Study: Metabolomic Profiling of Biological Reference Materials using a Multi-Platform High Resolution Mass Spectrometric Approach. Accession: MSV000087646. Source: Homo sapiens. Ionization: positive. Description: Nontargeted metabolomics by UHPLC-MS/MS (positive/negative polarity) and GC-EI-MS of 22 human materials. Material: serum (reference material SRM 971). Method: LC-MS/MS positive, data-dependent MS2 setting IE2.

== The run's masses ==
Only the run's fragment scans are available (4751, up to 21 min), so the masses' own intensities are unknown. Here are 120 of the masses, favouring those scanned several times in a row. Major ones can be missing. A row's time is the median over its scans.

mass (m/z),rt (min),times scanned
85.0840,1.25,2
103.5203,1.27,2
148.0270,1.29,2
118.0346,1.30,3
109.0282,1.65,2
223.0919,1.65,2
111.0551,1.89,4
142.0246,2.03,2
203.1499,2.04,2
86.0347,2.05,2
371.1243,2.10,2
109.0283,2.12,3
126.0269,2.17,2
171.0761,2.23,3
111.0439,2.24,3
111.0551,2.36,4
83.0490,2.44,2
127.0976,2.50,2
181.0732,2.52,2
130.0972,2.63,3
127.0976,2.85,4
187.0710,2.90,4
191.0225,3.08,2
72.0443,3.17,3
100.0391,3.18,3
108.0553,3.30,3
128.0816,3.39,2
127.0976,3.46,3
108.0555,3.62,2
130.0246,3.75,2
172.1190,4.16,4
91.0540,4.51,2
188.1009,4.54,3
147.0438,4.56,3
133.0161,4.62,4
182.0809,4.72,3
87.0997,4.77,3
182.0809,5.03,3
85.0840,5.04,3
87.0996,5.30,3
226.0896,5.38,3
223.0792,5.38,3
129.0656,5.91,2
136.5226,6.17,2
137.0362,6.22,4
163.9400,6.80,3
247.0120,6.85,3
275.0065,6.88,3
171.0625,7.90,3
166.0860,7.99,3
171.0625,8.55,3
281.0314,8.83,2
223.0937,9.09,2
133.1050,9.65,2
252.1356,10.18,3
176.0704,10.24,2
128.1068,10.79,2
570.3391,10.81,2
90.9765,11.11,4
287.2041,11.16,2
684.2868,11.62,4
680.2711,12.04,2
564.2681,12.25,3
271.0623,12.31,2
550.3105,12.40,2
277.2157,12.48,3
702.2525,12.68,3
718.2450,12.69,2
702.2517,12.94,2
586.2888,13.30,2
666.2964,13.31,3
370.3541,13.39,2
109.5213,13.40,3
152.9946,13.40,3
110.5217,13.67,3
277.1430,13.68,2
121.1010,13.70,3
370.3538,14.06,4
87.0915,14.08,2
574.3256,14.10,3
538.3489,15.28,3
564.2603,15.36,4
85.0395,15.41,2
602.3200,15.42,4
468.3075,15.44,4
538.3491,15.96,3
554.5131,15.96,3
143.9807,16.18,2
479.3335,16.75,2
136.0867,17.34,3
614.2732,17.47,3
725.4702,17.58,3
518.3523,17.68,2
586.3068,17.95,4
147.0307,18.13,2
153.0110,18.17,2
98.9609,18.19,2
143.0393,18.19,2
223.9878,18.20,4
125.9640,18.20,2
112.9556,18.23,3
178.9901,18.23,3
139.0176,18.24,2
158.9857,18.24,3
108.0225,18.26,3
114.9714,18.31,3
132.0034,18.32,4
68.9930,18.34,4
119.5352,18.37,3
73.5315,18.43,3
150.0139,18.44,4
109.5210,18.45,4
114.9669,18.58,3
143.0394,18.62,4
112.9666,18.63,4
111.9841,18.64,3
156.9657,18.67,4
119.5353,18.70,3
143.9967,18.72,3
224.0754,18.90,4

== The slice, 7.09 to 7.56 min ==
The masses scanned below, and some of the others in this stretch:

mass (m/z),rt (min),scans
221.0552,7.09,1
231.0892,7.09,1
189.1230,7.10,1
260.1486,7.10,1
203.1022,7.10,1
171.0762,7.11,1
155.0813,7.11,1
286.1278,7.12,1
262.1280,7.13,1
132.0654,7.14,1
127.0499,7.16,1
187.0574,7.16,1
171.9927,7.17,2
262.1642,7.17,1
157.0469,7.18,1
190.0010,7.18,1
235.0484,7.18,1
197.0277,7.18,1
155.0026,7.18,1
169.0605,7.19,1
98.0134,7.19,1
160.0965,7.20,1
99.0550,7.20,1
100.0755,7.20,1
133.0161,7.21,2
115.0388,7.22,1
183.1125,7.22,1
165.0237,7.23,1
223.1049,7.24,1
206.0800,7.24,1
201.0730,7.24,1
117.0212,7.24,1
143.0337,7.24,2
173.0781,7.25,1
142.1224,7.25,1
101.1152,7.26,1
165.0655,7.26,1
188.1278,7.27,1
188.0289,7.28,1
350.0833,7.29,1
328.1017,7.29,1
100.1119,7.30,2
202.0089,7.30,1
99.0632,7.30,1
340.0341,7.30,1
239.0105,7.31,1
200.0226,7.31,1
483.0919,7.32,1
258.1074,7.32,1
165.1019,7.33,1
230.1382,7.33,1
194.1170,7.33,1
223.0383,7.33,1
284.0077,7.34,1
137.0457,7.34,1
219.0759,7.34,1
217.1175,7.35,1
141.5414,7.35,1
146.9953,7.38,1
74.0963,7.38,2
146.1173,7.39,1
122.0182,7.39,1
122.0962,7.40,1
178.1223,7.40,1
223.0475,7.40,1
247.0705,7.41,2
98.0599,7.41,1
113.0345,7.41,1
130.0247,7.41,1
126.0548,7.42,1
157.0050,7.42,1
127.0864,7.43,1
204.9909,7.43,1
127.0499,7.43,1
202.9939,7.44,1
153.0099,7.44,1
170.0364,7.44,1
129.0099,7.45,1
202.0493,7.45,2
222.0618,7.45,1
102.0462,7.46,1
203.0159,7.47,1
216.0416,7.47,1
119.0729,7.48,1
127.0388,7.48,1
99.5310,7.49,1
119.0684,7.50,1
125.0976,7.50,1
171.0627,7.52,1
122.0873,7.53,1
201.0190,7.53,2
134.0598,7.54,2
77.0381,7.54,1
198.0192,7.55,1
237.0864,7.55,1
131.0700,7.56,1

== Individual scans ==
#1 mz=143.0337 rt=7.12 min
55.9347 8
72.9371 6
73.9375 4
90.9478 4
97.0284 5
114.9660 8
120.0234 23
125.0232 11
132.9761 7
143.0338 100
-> C6H7O4+; most likely C6H6O4 as [M+H]+. No structure assigned.

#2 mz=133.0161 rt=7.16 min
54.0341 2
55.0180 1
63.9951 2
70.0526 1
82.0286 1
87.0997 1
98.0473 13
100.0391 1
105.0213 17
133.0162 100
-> Ion formula probably C4H6ClN2O+.
Peaks:
133.0162: precursor
105.0213: C3H6ClN2+
82.0286: C4H4NO+
63.9951: CH3ClN+
55.0180: C3H3O+
54.0341: C3H4N+
Possible structures for C4H5ClN2O [M+H]+ (probability):
2-chloro-5-methyl-4H-pyrazol-3-one, CC1=NN(Cl)C(=O)C1: 0.20
1-chloro-5-iminopyrrolidin-2-one, N=C1CCC(=O)N1Cl: 0.15
none of these: 0.65

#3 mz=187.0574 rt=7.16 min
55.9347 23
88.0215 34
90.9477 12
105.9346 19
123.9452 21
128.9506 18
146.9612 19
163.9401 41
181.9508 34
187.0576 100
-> Ion formula probably C6H12NaO5+. This spectrum alone may not be enough to confirm it. Much of the strong signal is not assigned to this ion.

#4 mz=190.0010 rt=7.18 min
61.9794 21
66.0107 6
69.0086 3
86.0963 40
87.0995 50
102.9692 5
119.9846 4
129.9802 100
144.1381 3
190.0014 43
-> Ion formula probably C5H5ClN3O3+. This spectrum alone may not be enough to confirm it.
Peaks:
190.0014: precursor
129.9802: C3HClN3O+
102.9692: C2ClN2O+
61.9794: CHClN+

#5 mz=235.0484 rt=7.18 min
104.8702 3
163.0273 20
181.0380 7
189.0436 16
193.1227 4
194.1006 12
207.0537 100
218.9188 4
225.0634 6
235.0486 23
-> Likely metal adduct ion.

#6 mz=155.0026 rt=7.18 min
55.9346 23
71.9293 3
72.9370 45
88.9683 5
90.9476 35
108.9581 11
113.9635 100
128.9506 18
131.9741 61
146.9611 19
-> Likely inorganic or metal-containing ion.

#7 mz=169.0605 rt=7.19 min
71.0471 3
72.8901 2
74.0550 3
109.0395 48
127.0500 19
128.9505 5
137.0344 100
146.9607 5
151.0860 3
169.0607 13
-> C7H9N2O3+; most likely C7H8N2O3 as [M+H]+. No structure assigned.
Peaks:
169.0607: precursor
137.0344: C6H5N2O2+
127.0500: C5H7N2O2+
109.0395: C5H5N2O+

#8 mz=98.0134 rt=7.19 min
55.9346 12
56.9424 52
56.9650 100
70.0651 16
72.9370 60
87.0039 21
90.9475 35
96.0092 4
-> Likely inorganic or metal-containing ion.

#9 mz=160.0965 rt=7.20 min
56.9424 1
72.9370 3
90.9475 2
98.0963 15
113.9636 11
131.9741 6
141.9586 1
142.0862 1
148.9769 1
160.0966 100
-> Ion formula probably C7H14NO3+.

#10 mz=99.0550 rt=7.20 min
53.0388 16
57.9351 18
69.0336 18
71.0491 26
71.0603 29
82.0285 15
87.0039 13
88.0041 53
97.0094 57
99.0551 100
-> Composition C4H7N2O+; not identified further. This scan alone may not settle the call.

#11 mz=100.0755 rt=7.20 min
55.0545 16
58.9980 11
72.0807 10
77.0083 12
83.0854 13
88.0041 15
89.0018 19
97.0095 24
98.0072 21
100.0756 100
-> Composition C5H10NO+; not identified further.

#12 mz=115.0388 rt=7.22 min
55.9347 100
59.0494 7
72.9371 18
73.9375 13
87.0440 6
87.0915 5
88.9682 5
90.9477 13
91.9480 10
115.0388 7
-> Composition C5H7O3+; not identified further. This scan alone may not settle the call. Much of the strong signal is not assigned to this ion.

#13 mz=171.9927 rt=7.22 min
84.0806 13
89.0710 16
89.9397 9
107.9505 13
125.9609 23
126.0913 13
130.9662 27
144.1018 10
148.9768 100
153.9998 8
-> Likely iron adduct ion: FeC4H8N2O2+.

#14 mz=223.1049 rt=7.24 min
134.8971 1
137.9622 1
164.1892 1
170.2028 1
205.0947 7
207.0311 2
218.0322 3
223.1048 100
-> Ion formula probably C9H16N2NaO3+.

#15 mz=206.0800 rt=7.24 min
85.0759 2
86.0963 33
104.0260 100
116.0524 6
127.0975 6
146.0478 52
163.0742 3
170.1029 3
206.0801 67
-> Ion formula probably C6H13ClN5O+.
Peaks:
206.0801: precursor
146.0478: C5H9ClN3+
127.0975: C5H11N4+
104.0260: C4H7ClN+

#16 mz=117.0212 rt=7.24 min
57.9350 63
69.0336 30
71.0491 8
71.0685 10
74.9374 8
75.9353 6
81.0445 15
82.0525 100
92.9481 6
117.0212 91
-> Ion formula probably C4H6ClN2+.
Peaks:
117.0212: precursor
81.0445: C4H5N2+
Possible structures for C4H5ClN2 [M+H]+ (probability):
2-chloro-1H-pyrrol-3-amine, Nc1cc[nH]c1Cl: 0.04
5-chloro-1H-pyrrol-3-amine, Nc1c[nH]c(Cl)c1: 0.04
5-chloro-1H-pyrrol-2-amine, Nc1ccc(Cl)[nH]1: 0.04
none of these: 0.88

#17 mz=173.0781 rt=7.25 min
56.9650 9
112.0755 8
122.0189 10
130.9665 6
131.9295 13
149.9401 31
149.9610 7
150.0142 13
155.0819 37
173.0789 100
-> Composition C6H14NaO4+; not identified further. This ion alone may not settle the call.

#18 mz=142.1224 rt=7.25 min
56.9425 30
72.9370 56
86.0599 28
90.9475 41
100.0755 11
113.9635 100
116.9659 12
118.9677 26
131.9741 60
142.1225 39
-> Composition C8H16NO+; not identified further. Possibly formed in the source. Much of the strong signal is not assigned to this ion.

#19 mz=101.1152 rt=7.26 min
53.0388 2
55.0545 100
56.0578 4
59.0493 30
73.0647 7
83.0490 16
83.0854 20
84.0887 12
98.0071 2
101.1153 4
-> Composition C6H14N+; not identified further. Class: Organonitrogen compounds. The selected precursor is its M+1 isotope peak.

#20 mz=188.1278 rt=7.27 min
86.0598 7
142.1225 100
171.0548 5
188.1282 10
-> C9H18NO3+; most likely C9H17NO3 as [M+H]+. No structure assigned.
Peaks:
188.1282: precursor
142.1225: C8H16NO+
86.0598: C4H8NO+
Possible structures for C9H17NO3 [M+H]+ (probability):
1-butyl-4-hydroxypyrrolidine-2-carboxylic acid, CCCCN1CC(O)CC1C(=O)O: 0.10
none of these: 0.90

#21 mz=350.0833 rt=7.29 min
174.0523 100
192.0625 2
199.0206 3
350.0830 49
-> [M+Na]+ of C14H17NO8; a weak lead is Acetaminophen glucuronide, CC(=O)Nc1ccc(OC2OC(C(=O)O)C(O)C(O)C2O)cc1 or something close to it.
Peaks:
350.0830: precursor
174.0523: C8H9NNaO2+
Possible structures for C14H17NO8 [M+Na]+ (probability):
Acetaminophen glucuronide, CC(=O)Nc1ccc(OC2OC(C(=O)O)C(O)C(O)C2O)cc1: 0.20
none of these: 0.80

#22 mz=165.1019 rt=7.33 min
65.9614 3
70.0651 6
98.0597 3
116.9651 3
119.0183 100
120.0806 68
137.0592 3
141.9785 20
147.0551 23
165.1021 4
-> Composition C9H13N2O+; not identified further.

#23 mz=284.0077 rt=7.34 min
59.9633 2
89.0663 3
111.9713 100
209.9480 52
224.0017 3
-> Tentatively Risedronate, O=P(O)(O)C(O)(Cc1cccnc1)P(=O)(O)O (C7H11NO7P2, [M+H]+).
Peaks:
209.9480: C4H4O6P2+•
Possible structures for C7H11NO7P2 [M+H]+ (probability):
Risedronate, O=P(O)(O)C(O)(Cc1cccnc1)P(=O)(O)O: 0.66
none of these: 0.34

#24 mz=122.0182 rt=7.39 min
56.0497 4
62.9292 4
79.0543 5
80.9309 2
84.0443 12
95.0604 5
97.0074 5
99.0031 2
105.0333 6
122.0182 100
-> Formula: undetermined. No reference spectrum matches.

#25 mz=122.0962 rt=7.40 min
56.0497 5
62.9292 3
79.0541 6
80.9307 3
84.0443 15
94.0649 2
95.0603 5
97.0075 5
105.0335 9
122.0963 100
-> Ion formula probably C8H12N+.

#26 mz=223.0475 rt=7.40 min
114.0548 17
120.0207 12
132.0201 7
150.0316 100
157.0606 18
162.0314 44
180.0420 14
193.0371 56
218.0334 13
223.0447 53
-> Losses from the precursor: CH2O to 193.0371, HNCO to 180.0420. Small ions: 157.0606 C6H9N2O3+, 114.0548 C5H8NO2+. Ranked ion formulas (unconfirmed): C6H12N2O5P+, score 0.20. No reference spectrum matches.

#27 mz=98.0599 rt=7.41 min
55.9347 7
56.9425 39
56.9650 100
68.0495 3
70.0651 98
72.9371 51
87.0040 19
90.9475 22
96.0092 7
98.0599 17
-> Composition C5H8NO+; not identified further. Much of the strong signal is not assigned to this ion.

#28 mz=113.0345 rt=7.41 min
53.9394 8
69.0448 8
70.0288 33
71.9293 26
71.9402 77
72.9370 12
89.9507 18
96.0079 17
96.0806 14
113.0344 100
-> C4H5N2O2+; most likely C4H4N2O2 as [M+H]+. No structure assigned.

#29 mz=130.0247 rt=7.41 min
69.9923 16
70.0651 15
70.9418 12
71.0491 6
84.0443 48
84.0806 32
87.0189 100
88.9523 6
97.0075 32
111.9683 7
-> C3H4N3O3+; most likely C3H3N3O3 as [M+H]+. No structure assigned.

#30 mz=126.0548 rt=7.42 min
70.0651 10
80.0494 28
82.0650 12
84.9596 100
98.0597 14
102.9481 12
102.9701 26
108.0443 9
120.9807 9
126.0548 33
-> Composition C6H8NO2+; not identified further. Much of the strong signal is not assigned to this ion.

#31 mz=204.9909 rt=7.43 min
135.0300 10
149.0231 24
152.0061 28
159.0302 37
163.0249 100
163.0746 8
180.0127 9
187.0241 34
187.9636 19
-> Losses from the precursor: NH3 to 187.9636. Formula: undetermined. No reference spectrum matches.

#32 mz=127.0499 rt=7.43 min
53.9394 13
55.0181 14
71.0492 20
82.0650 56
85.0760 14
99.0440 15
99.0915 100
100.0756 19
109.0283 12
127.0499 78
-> C5H7N2O2+; most likely C5H6N2O2 as [M+H]+. No structure assigned.

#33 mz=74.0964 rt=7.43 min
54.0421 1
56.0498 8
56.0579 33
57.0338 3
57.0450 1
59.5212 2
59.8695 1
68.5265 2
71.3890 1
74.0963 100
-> Ion formula probably C4H12N+.

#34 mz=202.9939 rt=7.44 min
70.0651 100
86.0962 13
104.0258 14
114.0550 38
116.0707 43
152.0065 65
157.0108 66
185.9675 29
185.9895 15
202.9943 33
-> Losses from the precursor: NH3 to 185.9675. Formula: undetermined. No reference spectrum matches.

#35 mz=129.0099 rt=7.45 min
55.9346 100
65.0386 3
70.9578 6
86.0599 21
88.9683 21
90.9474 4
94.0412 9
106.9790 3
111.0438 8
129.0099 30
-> Composition C6H6ClO+; not identified further. This scan alone may not settle the call. Much of the strong signal is not assigned to this ion.

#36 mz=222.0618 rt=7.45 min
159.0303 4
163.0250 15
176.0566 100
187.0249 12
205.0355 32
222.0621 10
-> Losses from the precursor: NH3 to 205.0355, H2O + NH3 to 187.0249, CH2O2 to 176.0566. Ranked ion formulas (unconfirmed): C8H16NO2S2+, score 0.14. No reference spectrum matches.

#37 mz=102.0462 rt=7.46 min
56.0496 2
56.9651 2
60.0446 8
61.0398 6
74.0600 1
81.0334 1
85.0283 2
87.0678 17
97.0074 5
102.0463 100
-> Formula: undetermined. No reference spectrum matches.

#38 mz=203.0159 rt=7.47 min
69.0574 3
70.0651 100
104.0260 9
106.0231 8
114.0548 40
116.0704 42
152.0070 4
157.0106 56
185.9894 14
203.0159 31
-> C5H11Cl2N2O2+; most likely C5H10Cl2N2O2 as [M+H]+. No structure assigned. The selected precursor is its M+2 isotope peak.

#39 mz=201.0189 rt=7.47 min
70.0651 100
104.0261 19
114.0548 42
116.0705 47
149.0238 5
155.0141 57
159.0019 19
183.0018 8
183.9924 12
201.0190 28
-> C5H11Cl2N2O2+; most likely C5H10Cl2N2O2 as [M+H]+. No structure assigned.
Peaks:
201.0190: precursor
183.9924: C5H8Cl2NO2+
155.0141: C4H9Cl2N2+
116.0705: C5H10NO2+
104.0261: C4H7ClN+
70.0651: C4H8N+
Possible structures for C5H10Cl2N2O2 [M+H]+ (probability):
2-amino-5-(dichloroamino)pentanoic acid, NC(CCCN(Cl)Cl)C(=O)O: 0.49
O=C(O)C(CCCNCl)NCl (in silico): 0.06
none of these: 0.45

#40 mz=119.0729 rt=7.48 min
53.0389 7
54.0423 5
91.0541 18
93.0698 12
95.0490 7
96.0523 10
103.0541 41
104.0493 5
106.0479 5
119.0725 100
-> Small ions: 104.0493 C7H6N+, 103.0541 C8H7+, 91.0541 C7H7+, 53.0389 C4H5+. Possible markers: 91.0541 (benzyl or tropylium). Formula: undetermined. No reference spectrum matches.

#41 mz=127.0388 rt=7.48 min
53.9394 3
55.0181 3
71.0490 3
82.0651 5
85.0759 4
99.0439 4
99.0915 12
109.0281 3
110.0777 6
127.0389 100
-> Composition C6H7O3+; not identified further.

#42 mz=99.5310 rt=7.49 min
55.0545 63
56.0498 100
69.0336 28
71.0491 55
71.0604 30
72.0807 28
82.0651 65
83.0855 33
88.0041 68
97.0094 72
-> Formula: undetermined. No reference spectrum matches.

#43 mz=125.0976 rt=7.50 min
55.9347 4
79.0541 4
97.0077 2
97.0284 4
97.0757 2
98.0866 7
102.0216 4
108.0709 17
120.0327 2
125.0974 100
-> Losses from the precursor: NH3 to 108.0709, HCN to 98.0866. Small ions: 79.0541 C6H7+. Formula: undetermined. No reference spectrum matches.

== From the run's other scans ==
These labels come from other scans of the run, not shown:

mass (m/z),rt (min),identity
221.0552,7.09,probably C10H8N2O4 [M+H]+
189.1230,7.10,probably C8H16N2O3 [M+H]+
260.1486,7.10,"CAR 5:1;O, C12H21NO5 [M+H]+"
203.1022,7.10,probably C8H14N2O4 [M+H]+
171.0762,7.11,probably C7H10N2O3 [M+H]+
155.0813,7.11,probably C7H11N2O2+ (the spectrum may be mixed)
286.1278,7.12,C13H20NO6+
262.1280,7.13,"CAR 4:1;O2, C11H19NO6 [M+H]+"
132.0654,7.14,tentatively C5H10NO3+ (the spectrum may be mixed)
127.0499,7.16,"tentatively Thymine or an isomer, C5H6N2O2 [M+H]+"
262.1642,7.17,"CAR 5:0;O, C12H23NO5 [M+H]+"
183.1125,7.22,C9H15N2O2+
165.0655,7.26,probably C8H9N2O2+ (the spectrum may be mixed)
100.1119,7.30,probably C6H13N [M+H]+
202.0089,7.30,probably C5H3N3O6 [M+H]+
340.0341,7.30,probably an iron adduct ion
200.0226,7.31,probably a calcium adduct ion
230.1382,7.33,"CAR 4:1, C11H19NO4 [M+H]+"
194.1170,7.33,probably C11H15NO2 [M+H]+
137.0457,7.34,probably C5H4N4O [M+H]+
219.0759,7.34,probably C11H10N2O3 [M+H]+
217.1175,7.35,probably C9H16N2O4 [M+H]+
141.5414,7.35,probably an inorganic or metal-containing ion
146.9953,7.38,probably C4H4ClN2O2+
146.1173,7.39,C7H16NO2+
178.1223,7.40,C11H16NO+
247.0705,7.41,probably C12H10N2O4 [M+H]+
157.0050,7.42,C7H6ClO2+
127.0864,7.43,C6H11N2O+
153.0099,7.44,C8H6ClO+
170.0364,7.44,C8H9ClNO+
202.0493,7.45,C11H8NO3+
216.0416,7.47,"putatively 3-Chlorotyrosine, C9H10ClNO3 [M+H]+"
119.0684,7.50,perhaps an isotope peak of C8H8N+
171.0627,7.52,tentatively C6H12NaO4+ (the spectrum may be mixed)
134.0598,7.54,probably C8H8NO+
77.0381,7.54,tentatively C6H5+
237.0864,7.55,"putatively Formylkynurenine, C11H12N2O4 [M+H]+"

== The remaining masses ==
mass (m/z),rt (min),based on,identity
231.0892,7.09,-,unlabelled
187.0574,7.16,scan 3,tentatively C6H12NaO5+ (the spectrum may be mixed)
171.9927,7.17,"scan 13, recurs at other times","probably an iron adduct ion (perhaps background, or a peak's tail)"
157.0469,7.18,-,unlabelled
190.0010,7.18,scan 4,tentatively C5H5ClN3O3+
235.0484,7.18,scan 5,probably a metal adduct ion
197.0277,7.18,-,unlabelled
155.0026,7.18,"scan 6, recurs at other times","probably an inorganic or metal-containing ion (perhaps background, or a peak's tail)"
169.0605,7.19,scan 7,probably C7H8N2O3 [M+H]+
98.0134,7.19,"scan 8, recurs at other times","probably an inorganic or metal-containing ion (perhaps background, or a peak's tail)"
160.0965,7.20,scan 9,tentatively C7H14NO3+
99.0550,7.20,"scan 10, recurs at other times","probably C4H7N2O+ (perhaps background, or a peak's tail)"
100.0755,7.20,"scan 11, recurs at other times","probably C5H10NO+ (perhaps background, or a peak's tail)"
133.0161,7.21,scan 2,tentatively C4H6ClN2O+
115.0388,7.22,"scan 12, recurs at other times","probably C5H7O3+ (the spectrum may be mixed) (perhaps background, or a peak's tail)"
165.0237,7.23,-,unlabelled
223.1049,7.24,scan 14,tentatively C9H16N2NaO3+
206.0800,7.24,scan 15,tentatively C6H13ClN5O+
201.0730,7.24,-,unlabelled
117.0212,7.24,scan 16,tentatively C4H6ClN2+
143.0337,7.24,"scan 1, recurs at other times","probably C6H6O4 [M+H]+ (perhaps background, or a peak's tail)"
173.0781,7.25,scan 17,probably C6H14NaO4+
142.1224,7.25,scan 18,probably C8H16NO+ (the spectrum may be mixed)
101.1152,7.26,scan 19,perhaps an isotope peak of C6H14N+
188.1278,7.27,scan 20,probably C9H17NO3 [M+H]+
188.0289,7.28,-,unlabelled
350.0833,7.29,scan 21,"tentatively Acetaminophen glucuronide or an isomer, C14H17NO8 [M+Na]+"
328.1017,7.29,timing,probably [M+H]+ of the molecule that gives 350.0833 (tentatively Acetaminophen glucuronide or an isomer)
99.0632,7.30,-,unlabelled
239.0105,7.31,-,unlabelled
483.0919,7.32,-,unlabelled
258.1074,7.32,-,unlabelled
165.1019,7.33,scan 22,probably C9H13N2O+
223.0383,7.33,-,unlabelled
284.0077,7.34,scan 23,"tentatively Risedronate, C7H11NO7P2 [M+H]+"
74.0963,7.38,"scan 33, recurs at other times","tentatively C4H12N+ (perhaps background, or a peak's tail)"
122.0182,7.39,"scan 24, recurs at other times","unlabelled (perhaps background, or a peak's tail)"
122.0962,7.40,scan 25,tentatively C8H12N+
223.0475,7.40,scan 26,unlabelled
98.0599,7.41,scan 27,probably C5H8NO+ (the spectrum may be mixed)
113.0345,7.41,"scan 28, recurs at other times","probably C4H4N2O2 [M+H]+ (perhaps background, or a peak's tail)"
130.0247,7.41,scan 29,probably C3H3N3O3 [M+H]+
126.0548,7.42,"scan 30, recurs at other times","probably C6H8NO2+ (the spectrum may be mixed) (perhaps background, or a peak's tail)"
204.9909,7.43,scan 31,unlabelled
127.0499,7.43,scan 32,probably C5H6N2O2 [M+H]+
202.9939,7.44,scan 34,unlabelled
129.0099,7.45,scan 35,probably C6H6ClO+ (the spectrum may be mixed)
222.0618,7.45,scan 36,unlabelled
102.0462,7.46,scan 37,unlabelled
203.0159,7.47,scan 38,perhaps an isotope peak of C5H11Cl2N2O2+
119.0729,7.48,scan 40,unlabelled
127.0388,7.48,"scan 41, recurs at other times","probably C6H7O3+ (perhaps background, or a peak's tail)"
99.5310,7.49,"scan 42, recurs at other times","unlabelled (perhaps background, or a peak's tail)"
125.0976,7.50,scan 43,unlabelled
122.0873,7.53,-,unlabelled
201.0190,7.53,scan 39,probably C5H10Cl2N2O2 [M+H]+
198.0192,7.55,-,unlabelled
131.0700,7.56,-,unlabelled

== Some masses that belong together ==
- At 7.29 min, 2 masses probably come from one molecule, tentatively Acetaminophen glucuronide or an isomer (C14H17NO8): 350.0833 [M+Na]+ and 328.1017 [M+H]+.